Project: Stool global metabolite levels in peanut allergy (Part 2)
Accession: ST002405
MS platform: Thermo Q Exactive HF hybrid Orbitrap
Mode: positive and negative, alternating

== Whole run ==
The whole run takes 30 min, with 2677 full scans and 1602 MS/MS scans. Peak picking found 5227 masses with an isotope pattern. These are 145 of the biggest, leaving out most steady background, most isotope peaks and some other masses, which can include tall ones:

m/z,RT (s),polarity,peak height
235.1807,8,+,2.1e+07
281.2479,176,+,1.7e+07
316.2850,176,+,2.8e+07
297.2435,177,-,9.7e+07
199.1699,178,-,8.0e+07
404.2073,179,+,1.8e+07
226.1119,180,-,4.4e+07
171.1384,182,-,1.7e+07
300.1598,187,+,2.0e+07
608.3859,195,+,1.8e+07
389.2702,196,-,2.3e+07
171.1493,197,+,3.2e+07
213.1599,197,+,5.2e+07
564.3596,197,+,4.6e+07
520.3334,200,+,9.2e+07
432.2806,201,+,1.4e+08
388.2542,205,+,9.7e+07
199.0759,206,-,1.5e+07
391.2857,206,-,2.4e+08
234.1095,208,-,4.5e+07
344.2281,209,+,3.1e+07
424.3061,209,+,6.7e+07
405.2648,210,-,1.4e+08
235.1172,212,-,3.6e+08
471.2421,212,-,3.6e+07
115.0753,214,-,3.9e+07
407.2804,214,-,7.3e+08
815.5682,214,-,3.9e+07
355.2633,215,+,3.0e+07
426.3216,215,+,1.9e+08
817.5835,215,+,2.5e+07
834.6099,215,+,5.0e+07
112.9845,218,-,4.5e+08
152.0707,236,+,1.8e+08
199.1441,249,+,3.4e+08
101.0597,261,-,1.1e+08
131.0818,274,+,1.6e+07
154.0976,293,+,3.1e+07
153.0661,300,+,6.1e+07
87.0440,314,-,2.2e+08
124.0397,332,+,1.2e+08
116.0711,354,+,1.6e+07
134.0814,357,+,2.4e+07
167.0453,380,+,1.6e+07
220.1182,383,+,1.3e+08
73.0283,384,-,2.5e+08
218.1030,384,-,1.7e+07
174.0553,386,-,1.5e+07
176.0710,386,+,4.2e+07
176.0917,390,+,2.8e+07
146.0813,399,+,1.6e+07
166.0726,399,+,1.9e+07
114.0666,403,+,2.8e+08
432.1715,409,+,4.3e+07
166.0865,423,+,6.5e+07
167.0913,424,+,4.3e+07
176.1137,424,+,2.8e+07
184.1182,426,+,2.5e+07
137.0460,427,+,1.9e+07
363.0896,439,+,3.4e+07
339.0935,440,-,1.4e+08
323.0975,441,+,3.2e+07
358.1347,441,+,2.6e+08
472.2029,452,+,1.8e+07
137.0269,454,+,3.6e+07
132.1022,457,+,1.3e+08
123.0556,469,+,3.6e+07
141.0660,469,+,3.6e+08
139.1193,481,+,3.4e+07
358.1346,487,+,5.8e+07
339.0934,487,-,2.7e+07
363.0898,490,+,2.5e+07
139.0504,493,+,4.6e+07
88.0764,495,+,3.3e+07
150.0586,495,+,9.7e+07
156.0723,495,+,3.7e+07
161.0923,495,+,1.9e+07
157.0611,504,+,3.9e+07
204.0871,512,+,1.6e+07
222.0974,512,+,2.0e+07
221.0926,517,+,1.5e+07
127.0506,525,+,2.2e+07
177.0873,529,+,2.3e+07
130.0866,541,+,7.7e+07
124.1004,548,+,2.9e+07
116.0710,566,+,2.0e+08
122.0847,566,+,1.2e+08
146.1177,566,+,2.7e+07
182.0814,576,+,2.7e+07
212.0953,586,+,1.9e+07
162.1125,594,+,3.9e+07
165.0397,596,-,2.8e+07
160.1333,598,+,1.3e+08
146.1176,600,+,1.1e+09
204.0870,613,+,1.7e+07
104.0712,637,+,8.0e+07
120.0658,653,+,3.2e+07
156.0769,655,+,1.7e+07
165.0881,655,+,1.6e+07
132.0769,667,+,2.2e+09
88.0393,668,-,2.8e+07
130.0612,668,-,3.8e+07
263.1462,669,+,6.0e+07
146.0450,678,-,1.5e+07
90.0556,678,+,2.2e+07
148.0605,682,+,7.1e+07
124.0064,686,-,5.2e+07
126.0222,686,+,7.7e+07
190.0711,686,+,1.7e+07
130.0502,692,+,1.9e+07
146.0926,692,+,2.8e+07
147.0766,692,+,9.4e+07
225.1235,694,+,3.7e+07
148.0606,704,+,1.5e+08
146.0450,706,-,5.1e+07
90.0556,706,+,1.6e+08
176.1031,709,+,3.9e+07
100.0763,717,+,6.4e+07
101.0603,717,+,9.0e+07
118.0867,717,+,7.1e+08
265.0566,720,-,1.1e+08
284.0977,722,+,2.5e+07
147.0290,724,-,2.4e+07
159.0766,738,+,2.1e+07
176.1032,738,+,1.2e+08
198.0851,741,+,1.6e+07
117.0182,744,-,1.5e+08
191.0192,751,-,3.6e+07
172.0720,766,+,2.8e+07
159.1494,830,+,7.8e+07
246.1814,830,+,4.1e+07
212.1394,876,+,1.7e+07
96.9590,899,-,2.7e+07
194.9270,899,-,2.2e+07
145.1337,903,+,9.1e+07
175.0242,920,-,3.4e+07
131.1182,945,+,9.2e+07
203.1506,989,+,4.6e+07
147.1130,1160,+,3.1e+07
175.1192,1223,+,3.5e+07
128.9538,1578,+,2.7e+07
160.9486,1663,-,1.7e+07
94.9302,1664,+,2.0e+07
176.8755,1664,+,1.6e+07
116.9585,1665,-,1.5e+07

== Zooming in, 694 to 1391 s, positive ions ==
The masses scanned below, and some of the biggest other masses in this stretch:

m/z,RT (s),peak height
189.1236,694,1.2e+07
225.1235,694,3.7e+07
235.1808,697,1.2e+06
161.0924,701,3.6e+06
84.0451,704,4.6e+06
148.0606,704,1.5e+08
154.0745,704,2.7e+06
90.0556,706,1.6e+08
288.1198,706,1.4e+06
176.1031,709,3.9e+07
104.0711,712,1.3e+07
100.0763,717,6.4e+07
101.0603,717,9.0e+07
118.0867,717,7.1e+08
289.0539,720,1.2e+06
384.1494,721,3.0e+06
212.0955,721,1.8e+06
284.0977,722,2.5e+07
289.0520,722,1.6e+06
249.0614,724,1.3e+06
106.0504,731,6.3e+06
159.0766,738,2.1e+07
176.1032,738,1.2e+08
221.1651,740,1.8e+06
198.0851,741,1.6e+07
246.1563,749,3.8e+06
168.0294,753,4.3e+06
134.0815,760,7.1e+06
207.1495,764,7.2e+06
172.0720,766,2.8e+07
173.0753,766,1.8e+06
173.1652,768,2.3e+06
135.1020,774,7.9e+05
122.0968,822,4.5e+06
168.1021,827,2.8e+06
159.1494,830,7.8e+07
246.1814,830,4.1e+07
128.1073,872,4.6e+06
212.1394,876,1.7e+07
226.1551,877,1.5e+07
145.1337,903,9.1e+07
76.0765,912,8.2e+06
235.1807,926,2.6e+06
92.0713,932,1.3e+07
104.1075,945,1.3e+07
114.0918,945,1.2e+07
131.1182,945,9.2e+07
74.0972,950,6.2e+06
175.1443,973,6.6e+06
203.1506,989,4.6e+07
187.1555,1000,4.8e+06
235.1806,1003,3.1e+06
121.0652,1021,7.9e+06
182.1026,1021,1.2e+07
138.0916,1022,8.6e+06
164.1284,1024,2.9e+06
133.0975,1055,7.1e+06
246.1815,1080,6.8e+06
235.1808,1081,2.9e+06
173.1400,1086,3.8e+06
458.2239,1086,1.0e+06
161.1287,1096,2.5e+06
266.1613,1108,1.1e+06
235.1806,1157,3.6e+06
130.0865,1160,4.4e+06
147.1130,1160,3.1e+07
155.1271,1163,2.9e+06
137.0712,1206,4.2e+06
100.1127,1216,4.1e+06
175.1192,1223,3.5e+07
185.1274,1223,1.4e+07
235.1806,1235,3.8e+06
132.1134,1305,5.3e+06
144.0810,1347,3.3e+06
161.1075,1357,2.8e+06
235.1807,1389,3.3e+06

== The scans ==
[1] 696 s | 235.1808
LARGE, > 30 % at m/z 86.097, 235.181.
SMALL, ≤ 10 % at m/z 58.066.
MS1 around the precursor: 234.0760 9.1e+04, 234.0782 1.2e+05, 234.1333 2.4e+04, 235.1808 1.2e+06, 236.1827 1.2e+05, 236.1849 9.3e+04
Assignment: Likely formula C14H22N2O ([M+H]+, ion C14H23N2O+). Estimated probability 0.99.
Peak assignments: m/z 235.181 precursor; m/z 86.097 C5H12N+ (C9H11NO lost); m/z 58.066 C3H8N+ (C11H15NO lost)

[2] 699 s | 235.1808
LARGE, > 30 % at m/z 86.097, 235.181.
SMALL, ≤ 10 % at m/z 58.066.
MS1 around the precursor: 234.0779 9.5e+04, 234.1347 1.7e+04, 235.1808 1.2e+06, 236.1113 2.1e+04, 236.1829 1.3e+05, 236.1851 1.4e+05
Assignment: Likely formula C14H22N2O ([M+H]+, ion C14H23N2O+). Estimated probability 0.99.
Peak assignments: m/z 235.181 precursor; m/z 86.097 C5H12N+ (C9H11NO lost); m/z 58.066 C3H8N+ (C11H15NO lost)

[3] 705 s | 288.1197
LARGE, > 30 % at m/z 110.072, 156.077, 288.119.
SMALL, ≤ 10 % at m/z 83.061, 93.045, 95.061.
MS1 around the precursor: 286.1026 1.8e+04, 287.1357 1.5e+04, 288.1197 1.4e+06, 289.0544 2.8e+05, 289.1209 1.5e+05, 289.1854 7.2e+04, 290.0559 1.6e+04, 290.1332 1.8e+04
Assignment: Formula candidates: C11H18N3O6+ 0.88. If right, neutral C11H17N3O6, [M+H]+. Under C11H18N3O6+: assigned product ions: 156.077 C6H10N3O2+, 110.072 C5H8N3+, 93.045 C5H5N2+, 83.061 C4H7N2+. Losses from the precursor: C5H8O4 to 156.077.

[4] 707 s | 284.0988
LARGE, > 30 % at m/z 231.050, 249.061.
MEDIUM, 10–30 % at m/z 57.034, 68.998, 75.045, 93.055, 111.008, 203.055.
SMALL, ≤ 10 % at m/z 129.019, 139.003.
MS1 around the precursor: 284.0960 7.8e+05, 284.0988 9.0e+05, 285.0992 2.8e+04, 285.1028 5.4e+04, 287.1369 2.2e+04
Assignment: Likely formula C9H14O9 ([M+NH4]+, ion C9H18NO9+). Estimated probability 1.00. Class: Carboxylic acids and derivatives.
Possible structures for C9H14O9 [M+NH4]+ (probability): Monoglyceride, O=C(O)CC(O)(CC(=O)OCC(O)CO)C(=O)O 0.31; O=C(O)CC(O)(CC(=O)OC(CO)CO)C(=O)O 0.06; 3-(2,3-dihydroxypropoxycarbonyl)-3-hydroxypentanedioic acid, O=C(O)CC(O)(CC(=O)O)C(=O)OCC(O)CO 0.05; not listed 0.58
Peak assignments: m/z 249.061 C9H13O8+ (H2O + NH3 lost); m/z 231.050 C9H11O7+ (2 H2O + NH3 lost); m/z 203.055 C8H11O6+; m/z 129.019 C5H5O4+; m/z 111.008 C5H3O3+; m/z 93.055 C3H9O3+ (C6H9NO6 lost); m/z 75.045 C3H7O2+; m/z 68.998 C3HO2+; m/z 57.034 C3H5O+

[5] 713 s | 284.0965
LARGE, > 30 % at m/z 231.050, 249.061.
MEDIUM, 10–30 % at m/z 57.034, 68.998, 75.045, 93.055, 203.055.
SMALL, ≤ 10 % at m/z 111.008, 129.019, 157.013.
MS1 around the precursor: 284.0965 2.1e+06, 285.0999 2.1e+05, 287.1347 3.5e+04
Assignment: Likely formula C9H14O9 ([M+NH4]+, ion C9H18NO9+). Estimated probability 1.00. Class: Carboxylic acids and derivatives.
Possible structures for C9H14O9 [M+NH4]+ (probability): Monoglyceride, O=C(O)CC(O)(CC(=O)OCC(O)CO)C(=O)O 0.31; O=C(O)CC(O)(CC(=O)OC(CO)CO)C(=O)O 0.06; 3-(2,3-dihydroxypropoxycarbonyl)-3-hydroxypentanedioic acid, O=C(O)CC(O)(CC(=O)O)C(=O)OCC(O)CO 0.05; not listed 0.58
Peak assignments: m/z 249.061 C9H13O8+ (H2O + NH3 lost); m/z 231.050 C9H11O7+ (2 H2O + NH3 lost); m/z 203.055 C8H11O6+; m/z 157.013 C6H5O5+; m/z 129.019 C5H5O4+; m/z 111.008 C5H3O3+; m/z 93.055 C3H9O3+ (C6H9NO6 lost); m/z 75.045 C3H7O2+; m/z 68.998 C3HO2+; m/z 57.034 C3H5O+

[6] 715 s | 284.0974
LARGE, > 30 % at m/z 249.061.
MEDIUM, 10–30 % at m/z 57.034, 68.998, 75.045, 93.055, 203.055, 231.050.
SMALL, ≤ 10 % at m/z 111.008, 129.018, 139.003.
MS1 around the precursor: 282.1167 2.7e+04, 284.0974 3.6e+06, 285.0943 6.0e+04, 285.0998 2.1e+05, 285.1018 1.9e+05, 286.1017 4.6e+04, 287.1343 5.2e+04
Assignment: Likely formula C9H14O9 ([M+NH4]+, ion C9H18NO9+). Estimated probability 1.00. Class: Carboxylic acids and derivatives.
Possible structures for C9H14O9 [M+NH4]+ (probability): Monoglyceride, O=C(O)CC(O)(CC(=O)OCC(O)CO)C(=O)O 0.31; O=C(O)CC(O)(CC(=O)OC(CO)CO)C(=O)O 0.06; 3-(2,3-dihydroxypropoxycarbonyl)-3-hydroxypentanedioic acid, O=C(O)CC(O)(CC(=O)O)C(=O)OCC(O)CO 0.05; not listed 0.58
Peak assignments: m/z 249.061 C9H13O8+ (H2O + NH3 lost); m/z 231.050 C9H11O7+ (2 H2O + NH3 lost); m/z 203.055 C8H11O6+; m/z 129.018 C5H5O4+; m/z 111.008 C5H3O3+; m/z 93.055 C3H9O3+ (C6H9NO6 lost); m/z 75.045 C3H7O2+; m/z 68.998 C3HO2+; m/z 57.034 C3H5O+

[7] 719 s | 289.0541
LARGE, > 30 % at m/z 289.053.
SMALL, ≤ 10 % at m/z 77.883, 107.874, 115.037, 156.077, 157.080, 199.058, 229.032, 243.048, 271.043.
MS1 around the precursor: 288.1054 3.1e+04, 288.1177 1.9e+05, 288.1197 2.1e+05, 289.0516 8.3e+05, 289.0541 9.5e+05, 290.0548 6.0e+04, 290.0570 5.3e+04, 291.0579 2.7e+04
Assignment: Elutes with scan 4, and the two masses fit one molecule, C9H14O9, as [M+NH4]+ there and [M+Na]+ here. The ion is then C9H14NaO9+.
Peak assignments: m/z 289.053 precursor; m/z 271.043 C9H12NaO8+ (H2O lost); m/z 243.048 C8H12NaO7+ (CH2O2 lost); m/z 229.032 C7H10NaO7+ (C2H4O2 lost); m/z 199.058 C7H12NaO5+ (C2H2O4 lost); m/z 115.037 C3H8NaO3+ (C6H6O6 lost)

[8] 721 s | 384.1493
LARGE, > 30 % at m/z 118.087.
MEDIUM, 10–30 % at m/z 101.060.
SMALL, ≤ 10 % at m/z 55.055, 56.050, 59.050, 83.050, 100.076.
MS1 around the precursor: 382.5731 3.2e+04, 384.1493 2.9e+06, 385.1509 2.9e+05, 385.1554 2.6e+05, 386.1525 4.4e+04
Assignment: [M+H]+ of C14H25NO11; probably Gal.beta.1-4GlcNAc, CC(=O)NC1C(O)OC(CO)C(OC2OC(CO)C(O)C(O)C2O)C1O or a near isomer. Estimated probability 0.84. Class: Organooxygen compounds. A better scan would help confirm this.
Possible structures for C14H25NO11 [M+H]+ (probability): Gal.beta.1-4GlcNAc, CC(=O)NC1C(O)OC(CO)C(OC2OC(CO)C(O)C(O)C2O)C1O 0.22; Glycan Lacto-N-biose, CC(=O)NC1C(O)OC(CO)C(O)C1OC1OC(CO)C(O)C(O)C1O 0.12; beta-Galp-(1->6)-GlcNAcp, CC(=O)NC1C(O)OC(COC2OC(CO)C(O)C(O)C2O)C(O)C1O 0.06; beta-GalpNAc-(1->2)-Galp, CC(=O)NC1C(OC2C(O)OC(CO)C(O)C2O)OC(CO)C(O)C1O 0.03; not listed 0.57
Peak assignments: m/z 118.087 C5H12NO2+; m/z 101.060 C5H9O2+; m/z 100.076 C5H10NO+; m/z 56.050 C3H6N+; m/z 55.055 C4H7+

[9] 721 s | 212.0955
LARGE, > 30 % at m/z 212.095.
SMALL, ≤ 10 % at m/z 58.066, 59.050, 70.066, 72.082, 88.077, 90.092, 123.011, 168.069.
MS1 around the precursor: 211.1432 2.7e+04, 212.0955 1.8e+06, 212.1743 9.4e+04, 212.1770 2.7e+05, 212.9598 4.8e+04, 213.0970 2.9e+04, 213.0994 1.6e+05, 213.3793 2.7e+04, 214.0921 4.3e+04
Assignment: Composition C7H18NO4S+; not identified further. Estimated probability 1.00.
Peak assignments: m/z 212.095 precursor; m/z 168.069 C5H14NO3S+ (C2H4O lost); m/z 123.011 C3H7O3S+ (C4H11NO lost); m/z 90.092 C4H12NO+ (C3H6O3S lost); m/z 88.077 C4H10NO+ (C3H8O3S lost); m/z 72.082 C4H10N+ (C3H8O4S lost); m/z 70.066 C4H8N+; m/z 59.050 C3H7O+ (C4H11NO3S lost); m/z 58.066 C3H8N+ (C4H10O4S lost)

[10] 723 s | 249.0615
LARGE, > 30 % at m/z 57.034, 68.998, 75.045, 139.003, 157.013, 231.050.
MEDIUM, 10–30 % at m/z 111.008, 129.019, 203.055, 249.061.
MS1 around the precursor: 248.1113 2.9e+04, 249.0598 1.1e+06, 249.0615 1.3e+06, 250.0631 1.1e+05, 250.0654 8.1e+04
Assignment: This mass peaks at the same time as that of scan 4, and together they fit one molecule, C9H14O9, as [M+NH4]+ there and [M+H-H2O]+ here. The ion is then C9H13O8+.
Possible structures (probability): O=C(O)CC(O)(CC(=O)OCC1CO1)C(=O)O as [M+H]+ 0.31; Monoglyceride, O=C(O)CC(O)(CC(=O)OCC(O)CO)C(=O)O as [M+H-H2O]+ 0.05; O=C1CC(O)(C(=O)O)CC(=O)OC(CO)CO1 as [M+H]+ (in silico) 0.03; not listed 0.61
Peak assignments: m/z 249.061 precursor; m/z 231.050 C9H11O7+ (H2O lost); m/z 203.055 C8H11O6+ (CH2O2 lost); m/z 157.013 C6H5O5+ (C3H8O3 lost); m/z 129.019 C5H5O4+ (C4H8O4 lost); m/z 111.008 C5H3O3+ (C4H10O5 lost); m/z 75.045 C3H7O2+ (C6H6O6 lost); m/z 68.998 C3HO2+ (C6H12O6 lost); m/z 57.034 C3H5O+ (C6H8O7 lost)

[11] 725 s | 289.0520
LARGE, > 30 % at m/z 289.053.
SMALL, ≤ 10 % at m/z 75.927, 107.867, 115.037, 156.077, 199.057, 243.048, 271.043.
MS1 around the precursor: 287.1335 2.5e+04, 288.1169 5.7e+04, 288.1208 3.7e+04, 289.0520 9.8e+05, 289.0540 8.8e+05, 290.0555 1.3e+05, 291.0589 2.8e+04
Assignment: This mass peaks at the same time as that of scan 4, and the two masses fit one molecule, C9H14O9, as [M+NH4]+ there and [M+Na]+ here. The ion is then C9H14NaO9+.
Peak assignments: m/z 289.053 precursor; m/z 271.043 C9H12NaO8+ (H2O lost); m/z 243.048 C8H12NaO7+ (CH2O2 lost); m/z 115.037 C3H8NaO3+ (C6H6O6 lost)

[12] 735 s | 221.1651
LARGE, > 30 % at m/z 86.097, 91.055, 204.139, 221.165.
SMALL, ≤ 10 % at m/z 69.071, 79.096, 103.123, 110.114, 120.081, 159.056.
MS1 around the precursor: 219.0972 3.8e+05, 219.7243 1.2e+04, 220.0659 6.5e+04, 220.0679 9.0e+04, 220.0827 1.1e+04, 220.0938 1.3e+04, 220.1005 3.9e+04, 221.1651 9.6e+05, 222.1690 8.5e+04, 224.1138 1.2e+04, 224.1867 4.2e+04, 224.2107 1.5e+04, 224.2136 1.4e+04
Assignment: Likely formula C13H20N2O ([M+H]+, ion C13H21N2O+). Estimated probability 0.98. Class: Benzene and substituted derivatives.
Possible structures for C13H20N2O [M+H]+ (probability): N-(5-aminopentyl)-2-phenylacetamide, NCCCCCNC(=O)Cc1ccccc1 (in silico) 0.23; not listed 0.77
Peak assignments: m/z 221.165 precursor; m/z 204.139 C13H18NO+ (NH3 lost); m/z 103.123 C5H15N2+ (C8H6O lost); m/z 91.055 C7H7+ (C6H14N2O lost); m/z 86.097 C5H12N+ (C8H9NO lost); m/z 69.071 C5H9+ (C8H12N2O lost)

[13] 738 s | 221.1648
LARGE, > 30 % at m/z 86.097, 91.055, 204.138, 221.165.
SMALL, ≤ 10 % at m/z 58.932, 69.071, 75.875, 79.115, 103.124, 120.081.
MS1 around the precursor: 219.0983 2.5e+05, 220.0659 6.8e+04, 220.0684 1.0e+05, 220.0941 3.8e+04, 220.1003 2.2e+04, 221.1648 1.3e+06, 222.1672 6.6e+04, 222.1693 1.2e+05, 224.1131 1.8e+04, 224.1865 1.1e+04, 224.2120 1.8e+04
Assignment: Likely formula C13H20N2O ([M+H]+, ion C13H21N2O+). Estimated probability 0.97. Class: Benzene and substituted derivatives.
Possible structures for C13H20N2O [M+H]+ (probability): N-(5-aminopentyl)-2-phenylacetamide, NCCCCCNC(=O)Cc1ccccc1 (in silico) 0.23; not listed 0.77
Peak assignments: m/z 221.165 precursor; m/z 204.138 C13H18NO+ (NH3 lost); m/z 120.081 C8H10N+ (C5H11NO lost); m/z 103.124 C5H15N2+ (C8H6O lost); m/z 91.055 C7H7+ (C6H14N2O lost); m/z 86.097 C5H12N+ (C8H9NO lost); m/z 69.071 C5H9+ (C8H12N2O lost)

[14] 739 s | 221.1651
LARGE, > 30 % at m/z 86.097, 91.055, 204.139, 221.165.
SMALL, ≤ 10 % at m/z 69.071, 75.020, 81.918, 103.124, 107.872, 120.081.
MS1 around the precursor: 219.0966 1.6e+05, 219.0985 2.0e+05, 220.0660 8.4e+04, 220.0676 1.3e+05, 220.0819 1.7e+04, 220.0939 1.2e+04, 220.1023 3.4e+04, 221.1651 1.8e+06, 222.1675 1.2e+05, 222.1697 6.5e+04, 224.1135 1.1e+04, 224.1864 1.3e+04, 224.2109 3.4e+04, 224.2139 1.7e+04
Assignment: Likely formula C13H20N2O ([M+H]+, ion C13H21N2O+). Estimated probability 0.97. Class: Benzene and substituted derivatives.
Possible structures for C13H20N2O [M+H]+ (probability): N-(5-aminopentyl)-2-phenylacetamide, NCCCCCNC(=O)Cc1ccccc1 (in silico) 0.23; not listed 0.77
Peak assignments: m/z 221.165 precursor; m/z 204.139 C13H18NO+ (NH3 lost); m/z 120.081 C8H10N+ (C5H11NO lost); m/z 91.055 C7H7+ (C6H14N2O lost); m/z 86.097 C5H12N+ (C8H9NO lost); m/z 69.071 C5H9+ (C8H12N2O lost)

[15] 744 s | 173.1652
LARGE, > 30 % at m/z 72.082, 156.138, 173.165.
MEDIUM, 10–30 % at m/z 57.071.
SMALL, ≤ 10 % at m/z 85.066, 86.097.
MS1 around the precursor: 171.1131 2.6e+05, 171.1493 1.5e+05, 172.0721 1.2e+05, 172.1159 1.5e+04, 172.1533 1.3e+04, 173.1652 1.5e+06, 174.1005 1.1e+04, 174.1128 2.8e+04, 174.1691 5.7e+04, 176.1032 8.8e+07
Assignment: Likely formula C9H20N2O ([M+H]+, ion C9H21N2O+). Estimated probability 0.97. Class: Carboximidic acids and derivatives.
Peak assignments: m/z 173.165 precursor; m/z 156.138 C9H18NO+ (NH3 lost); m/z 86.097 C5H12N+ (C4H9NO lost); m/z 72.082 C4H10N+ (C5H11NO lost); m/z 57.071 C4H9+ (C5H12N2O lost)

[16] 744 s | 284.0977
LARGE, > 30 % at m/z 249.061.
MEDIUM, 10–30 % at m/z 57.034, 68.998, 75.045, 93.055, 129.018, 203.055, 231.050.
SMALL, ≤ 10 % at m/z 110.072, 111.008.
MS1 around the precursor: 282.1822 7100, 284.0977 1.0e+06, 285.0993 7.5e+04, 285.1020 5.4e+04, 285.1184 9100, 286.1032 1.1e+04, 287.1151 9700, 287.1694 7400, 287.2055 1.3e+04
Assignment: Likely formula C9H14O9 ([M+NH4]+, ion C9H18NO9+). Estimated probability 0.99. Class: Carboxylic acids and derivatives.
Possible structures for C9H14O9 [M+NH4]+ (probability): Monoglyceride, O=C(O)CC(O)(CC(=O)OCC(O)CO)C(=O)O 0.31; O=C(O)CC(O)(CC(=O)OC(CO)CO)C(=O)O 0.06; 3-(2,3-dihydroxypropoxycarbonyl)-3-hydroxypentanedioic acid, O=C(O)CC(O)(CC(=O)O)C(=O)OCC(O)CO 0.05; not listed 0.58
Peak assignments: m/z 249.061 C9H13O8+ (H2O + NH3 lost); m/z 231.050 C9H11O7+ (2 H2O + NH3 lost); m/z 203.055 C8H11O6+; m/z 129.018 C5H5O4+; m/z 111.008 C5H3O3+; m/z 93.055 C3H9O3+ (C6H9NO6 lost); m/z 75.045 C3H7O2+; m/z 68.998 C3HO2+; m/z 57.034 C3H5O+

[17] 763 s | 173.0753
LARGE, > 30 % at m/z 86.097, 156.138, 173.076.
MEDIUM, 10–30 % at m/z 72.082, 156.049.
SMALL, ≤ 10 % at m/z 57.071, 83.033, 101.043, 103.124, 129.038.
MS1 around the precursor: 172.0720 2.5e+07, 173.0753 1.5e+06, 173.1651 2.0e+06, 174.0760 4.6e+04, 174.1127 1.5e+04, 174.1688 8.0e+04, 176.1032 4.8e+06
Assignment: Ion formula probably C6H10N3O3+. What was isolated is the M+1 isotope of that ion. The spectrum may be mixed.

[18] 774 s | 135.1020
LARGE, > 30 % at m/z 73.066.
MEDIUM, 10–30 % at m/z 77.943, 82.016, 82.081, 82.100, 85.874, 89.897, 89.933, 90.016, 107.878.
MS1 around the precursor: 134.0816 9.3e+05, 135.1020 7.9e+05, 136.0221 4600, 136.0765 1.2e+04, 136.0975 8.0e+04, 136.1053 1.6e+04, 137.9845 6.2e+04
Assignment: Likely formula C6H14O3 ([M+H]+, ion C6H15O3+). Some main peaks are unassigned, so the spectrum may be mixed.

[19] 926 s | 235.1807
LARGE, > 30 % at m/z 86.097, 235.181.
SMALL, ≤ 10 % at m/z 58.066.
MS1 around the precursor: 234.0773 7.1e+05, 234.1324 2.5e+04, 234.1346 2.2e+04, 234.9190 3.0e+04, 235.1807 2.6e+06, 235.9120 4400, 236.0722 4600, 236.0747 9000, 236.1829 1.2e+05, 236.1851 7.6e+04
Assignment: Likely formula C14H22N2O ([M+H]+, ion C14H23N2O+). Estimated probability 0.99.
Peak assignments: m/z 235.181 precursor; m/z 86.097 C5H12N+ (C9H11NO lost); m/z 58.066 C3H8N+ (C11H15NO lost)

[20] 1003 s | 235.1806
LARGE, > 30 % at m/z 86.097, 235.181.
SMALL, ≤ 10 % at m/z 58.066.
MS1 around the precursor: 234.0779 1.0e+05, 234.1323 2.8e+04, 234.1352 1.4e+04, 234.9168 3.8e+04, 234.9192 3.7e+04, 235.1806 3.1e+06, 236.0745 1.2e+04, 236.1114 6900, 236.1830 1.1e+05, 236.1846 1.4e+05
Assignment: Likely formula C14H22N2O ([M+H]+, ion C14H23N2O+). Estimated probability 0.99.
Peak assignments: m/z 235.181 precursor; m/z 86.097 C5H12N+ (C9H11NO lost); m/z 58.066 C3H8N+ (C11H15NO lost)

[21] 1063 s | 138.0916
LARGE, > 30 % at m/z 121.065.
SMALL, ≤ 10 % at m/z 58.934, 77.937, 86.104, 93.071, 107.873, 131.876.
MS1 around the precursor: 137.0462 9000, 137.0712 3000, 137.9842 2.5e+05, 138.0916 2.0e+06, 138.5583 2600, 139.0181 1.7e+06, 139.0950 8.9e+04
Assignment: Composition C8H12NO+; not identified further. Estimated probability 0.99.
Peak assignments: m/z 121.065 C8H9O+ (NH3 lost); m/z 93.071 C7H9+ (CH3NO lost)

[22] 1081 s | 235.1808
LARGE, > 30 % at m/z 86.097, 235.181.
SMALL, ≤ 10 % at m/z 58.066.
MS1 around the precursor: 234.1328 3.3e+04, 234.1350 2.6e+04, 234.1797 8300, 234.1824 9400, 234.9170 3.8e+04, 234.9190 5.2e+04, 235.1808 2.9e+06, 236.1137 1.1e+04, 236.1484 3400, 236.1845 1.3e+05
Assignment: Likely formula C14H22N2O ([M+H]+, ion C14H23N2O+). Estimated probability 0.94.
Peak assignments: m/z 235.181 precursor; m/z 86.097 C5H12N+ (C9H11NO lost); m/z 58.066 C3H8N+ (C11H15NO lost)

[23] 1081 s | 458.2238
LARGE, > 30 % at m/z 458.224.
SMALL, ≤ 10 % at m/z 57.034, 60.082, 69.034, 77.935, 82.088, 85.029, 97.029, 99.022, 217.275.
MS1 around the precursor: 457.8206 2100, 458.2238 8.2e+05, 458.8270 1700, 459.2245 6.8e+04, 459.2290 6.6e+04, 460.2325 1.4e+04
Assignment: Formula candidates: C18H36NO12+ 0.39. Small ions: 97.029 C5H5O2+, 85.029 C4H5O2+, 69.034 C4H5O+, 60.082 C3H10N+, 57.034 C3H5O+.

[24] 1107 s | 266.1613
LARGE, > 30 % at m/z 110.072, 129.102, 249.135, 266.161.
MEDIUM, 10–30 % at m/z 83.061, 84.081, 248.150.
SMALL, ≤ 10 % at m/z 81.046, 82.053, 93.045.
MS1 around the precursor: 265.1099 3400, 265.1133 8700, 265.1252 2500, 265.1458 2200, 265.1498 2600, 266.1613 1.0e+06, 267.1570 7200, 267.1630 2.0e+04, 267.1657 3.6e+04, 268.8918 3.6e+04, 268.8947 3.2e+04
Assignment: Likely formula C12H19N5O2 ([M+H]+, ion C12H20N5O2+). Estimated probability 0.73. Class: Carboxylic acids and derivatives.
Possible structures for C12H19N5O2 [M+H]+ (probability): NCCCCC1NC(=O)C(Cc2cnc[nH]2)NC1=O (in silico) 0.15; not listed 0.85
Peak assignments: m/z 266.161 precursor; m/z 249.135 C12H17N4O2+ (NH3 lost); m/z 129.102 C6H13N2O+ (C6H7N3O lost); m/z 110.072 C5H8N3+ (C7H12N2O2 lost); m/z 93.045 C5H5N2+ (C7H15N3O2 lost); m/z 84.081 C5H10N+ (C7H10N4O2 lost); m/z 83.061 C4H7N2+ (C8H13N3O2 lost); m/z 81.046 C4H5N2+ (C8H15N3O2 lost)

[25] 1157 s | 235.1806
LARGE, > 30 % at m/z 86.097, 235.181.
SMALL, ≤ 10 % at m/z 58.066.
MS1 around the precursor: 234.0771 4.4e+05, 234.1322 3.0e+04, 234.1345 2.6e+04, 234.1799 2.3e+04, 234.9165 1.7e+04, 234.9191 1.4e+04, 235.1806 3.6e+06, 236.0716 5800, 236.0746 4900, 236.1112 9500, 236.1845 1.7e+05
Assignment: Likely formula C14H22N2O ([M+H]+, ion C14H23N2O+). Estimated probability 0.99.
Peak assignments: m/z 235.181 precursor; m/z 86.097 C5H12N+ (C9H11NO lost); m/z 58.066 C3H8N+ (C11H15NO lost)

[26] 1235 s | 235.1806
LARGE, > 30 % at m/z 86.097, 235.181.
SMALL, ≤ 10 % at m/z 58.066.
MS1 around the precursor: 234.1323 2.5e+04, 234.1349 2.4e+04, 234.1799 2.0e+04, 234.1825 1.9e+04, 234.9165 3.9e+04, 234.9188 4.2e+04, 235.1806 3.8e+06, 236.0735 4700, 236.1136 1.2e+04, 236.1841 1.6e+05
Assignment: Likely formula C14H22N2O ([M+H]+, ion C14H23N2O+). Estimated probability 0.99.
Peak assignments: m/z 235.181 precursor; m/z 86.097 C5H12N+ (C9H11NO lost); m/z 58.066 C3H8N+ (C11H15NO lost)

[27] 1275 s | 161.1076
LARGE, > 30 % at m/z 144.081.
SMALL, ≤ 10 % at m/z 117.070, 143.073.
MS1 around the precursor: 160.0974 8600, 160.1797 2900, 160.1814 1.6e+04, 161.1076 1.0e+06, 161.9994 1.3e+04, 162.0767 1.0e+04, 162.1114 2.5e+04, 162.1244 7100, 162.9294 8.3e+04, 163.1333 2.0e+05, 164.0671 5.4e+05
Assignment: Likely formula C10H12N2 ([M+H]+, ion C10H13N2+). Estimated probability 0.96. Class: Indoles and derivatives.
Possible structures for C10H12N2 [M+H]+ (probability): Tryptamine, NCCc1c[nH]c2ccccc12 0.20; not listed 0.80
Peak assignments: m/z 144.081 C10H10N+ (NH3 lost); m/z 117.070 C9H9+ (CH4N2 lost)

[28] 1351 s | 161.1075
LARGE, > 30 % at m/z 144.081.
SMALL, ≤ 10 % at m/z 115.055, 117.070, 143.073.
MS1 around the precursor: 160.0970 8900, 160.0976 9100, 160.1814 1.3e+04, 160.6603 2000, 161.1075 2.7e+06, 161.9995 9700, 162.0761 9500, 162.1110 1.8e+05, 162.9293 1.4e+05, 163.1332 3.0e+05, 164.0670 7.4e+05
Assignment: Likely formula C10H12N2 ([M+H]+, ion C10H13N2+). Estimated probability 0.97. Class: Indoles and derivatives.
Possible structures for C10H12N2 [M+H]+ (probability): Tryptamine, NCCc1c[nH]c2ccccc12 0.20; not listed 0.80
Peak assignments: m/z 144.081 C10H10N+ (NH3 lost); m/z 117.070 C9H9+ (CH4N2 lost)

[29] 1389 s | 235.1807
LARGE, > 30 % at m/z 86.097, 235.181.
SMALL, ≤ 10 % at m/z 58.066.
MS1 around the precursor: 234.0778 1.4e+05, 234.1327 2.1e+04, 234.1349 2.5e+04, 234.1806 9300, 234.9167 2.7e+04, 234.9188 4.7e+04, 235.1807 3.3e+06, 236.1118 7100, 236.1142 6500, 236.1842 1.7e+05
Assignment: Likely formula C14H22N2O ([M+H]+, ion C14H23N2O+). Estimated probability 0.99.
Peak assignments: m/z 235.181 precursor; m/z 86.097 C5H12N+ (C9H11NO lost); m/z 58.066 C3H8N+ (C11H15NO lost)

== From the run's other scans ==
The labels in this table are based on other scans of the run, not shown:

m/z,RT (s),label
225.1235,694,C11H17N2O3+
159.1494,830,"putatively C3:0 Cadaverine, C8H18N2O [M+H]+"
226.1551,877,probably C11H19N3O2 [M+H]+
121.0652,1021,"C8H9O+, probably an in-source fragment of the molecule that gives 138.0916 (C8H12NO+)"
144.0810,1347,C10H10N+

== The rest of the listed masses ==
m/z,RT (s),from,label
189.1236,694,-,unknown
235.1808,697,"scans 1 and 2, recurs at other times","probably C14H22N2O [M+H]+ (perhaps background, or a peak's tail)"
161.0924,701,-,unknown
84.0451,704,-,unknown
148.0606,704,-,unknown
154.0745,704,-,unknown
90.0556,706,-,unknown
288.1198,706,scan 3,unknown
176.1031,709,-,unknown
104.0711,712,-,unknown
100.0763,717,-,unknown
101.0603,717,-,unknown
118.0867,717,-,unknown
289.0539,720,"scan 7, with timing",probably [M+Na]+ of the molecule that gives 284.0977 (C9H14O9)
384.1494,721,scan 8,"likely Gal.beta.1-4GlcNAc or an isomer, C14H25NO11 [M+H]+"
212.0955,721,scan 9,C7H18NO4S+
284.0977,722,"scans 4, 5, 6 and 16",probably C9H14O9 [M+NH4]+
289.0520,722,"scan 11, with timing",probably [M+Na]+ of the molecule that gives 284.0977 (C9H14O9)
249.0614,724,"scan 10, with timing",probably [M+H-H2O]+ of the molecule that gives 284.0977 (C9H14O9)
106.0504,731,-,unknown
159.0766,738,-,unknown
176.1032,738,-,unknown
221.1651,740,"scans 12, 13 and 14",probably C13H20N2O [M+H]+
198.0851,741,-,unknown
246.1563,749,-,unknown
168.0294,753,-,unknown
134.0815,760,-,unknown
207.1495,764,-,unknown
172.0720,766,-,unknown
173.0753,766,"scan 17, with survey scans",probably an isotope peak of 172.0720
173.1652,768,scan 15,probably C9H20N2O [M+H]+
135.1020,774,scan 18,probably C6H14O3 [M+H]+ (the spectrum may be mixed)
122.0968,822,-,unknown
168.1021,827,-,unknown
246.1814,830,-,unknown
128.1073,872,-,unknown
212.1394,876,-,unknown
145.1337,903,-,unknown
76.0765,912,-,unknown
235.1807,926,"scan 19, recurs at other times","probably C14H22N2O [M+H]+ (perhaps background, or a peak's tail)"
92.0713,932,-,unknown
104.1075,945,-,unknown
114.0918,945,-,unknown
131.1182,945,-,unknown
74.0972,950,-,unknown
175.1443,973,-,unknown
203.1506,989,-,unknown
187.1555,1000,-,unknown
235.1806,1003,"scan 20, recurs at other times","probably C14H22N2O [M+H]+ (perhaps background, or a peak's tail)"
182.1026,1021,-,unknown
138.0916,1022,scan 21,C8H12NO+
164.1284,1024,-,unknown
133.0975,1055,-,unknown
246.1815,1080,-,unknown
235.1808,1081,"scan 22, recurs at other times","probably C14H22N2O [M+H]+ (perhaps background, or a peak's tail)"
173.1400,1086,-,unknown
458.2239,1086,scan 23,unknown
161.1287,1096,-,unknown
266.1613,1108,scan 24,probably C12H19N5O2 [M+H]+
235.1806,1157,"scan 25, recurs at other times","probably C14H22N2O [M+H]+ (perhaps background, or a peak's tail)"
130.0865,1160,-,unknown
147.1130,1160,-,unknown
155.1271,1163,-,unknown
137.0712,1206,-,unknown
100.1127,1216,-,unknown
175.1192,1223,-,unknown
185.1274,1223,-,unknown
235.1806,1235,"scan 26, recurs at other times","probably C14H22N2O [M+H]+ (perhaps background, or a peak's tail)"
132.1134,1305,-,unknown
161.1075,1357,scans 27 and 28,probably C10H12N2 [M+H]+
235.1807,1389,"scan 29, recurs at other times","probably C14H22N2O [M+H]+ (perhaps background, or a peak's tail)"

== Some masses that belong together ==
- At 722 s, 4 masses probably come from one molecule, C9H14O9: 284.0977 [M+NH4]+, 289.0520 [M+Na]+, 289.0539 [M+Na]+ and 249.0614 [M+H-H2O]+.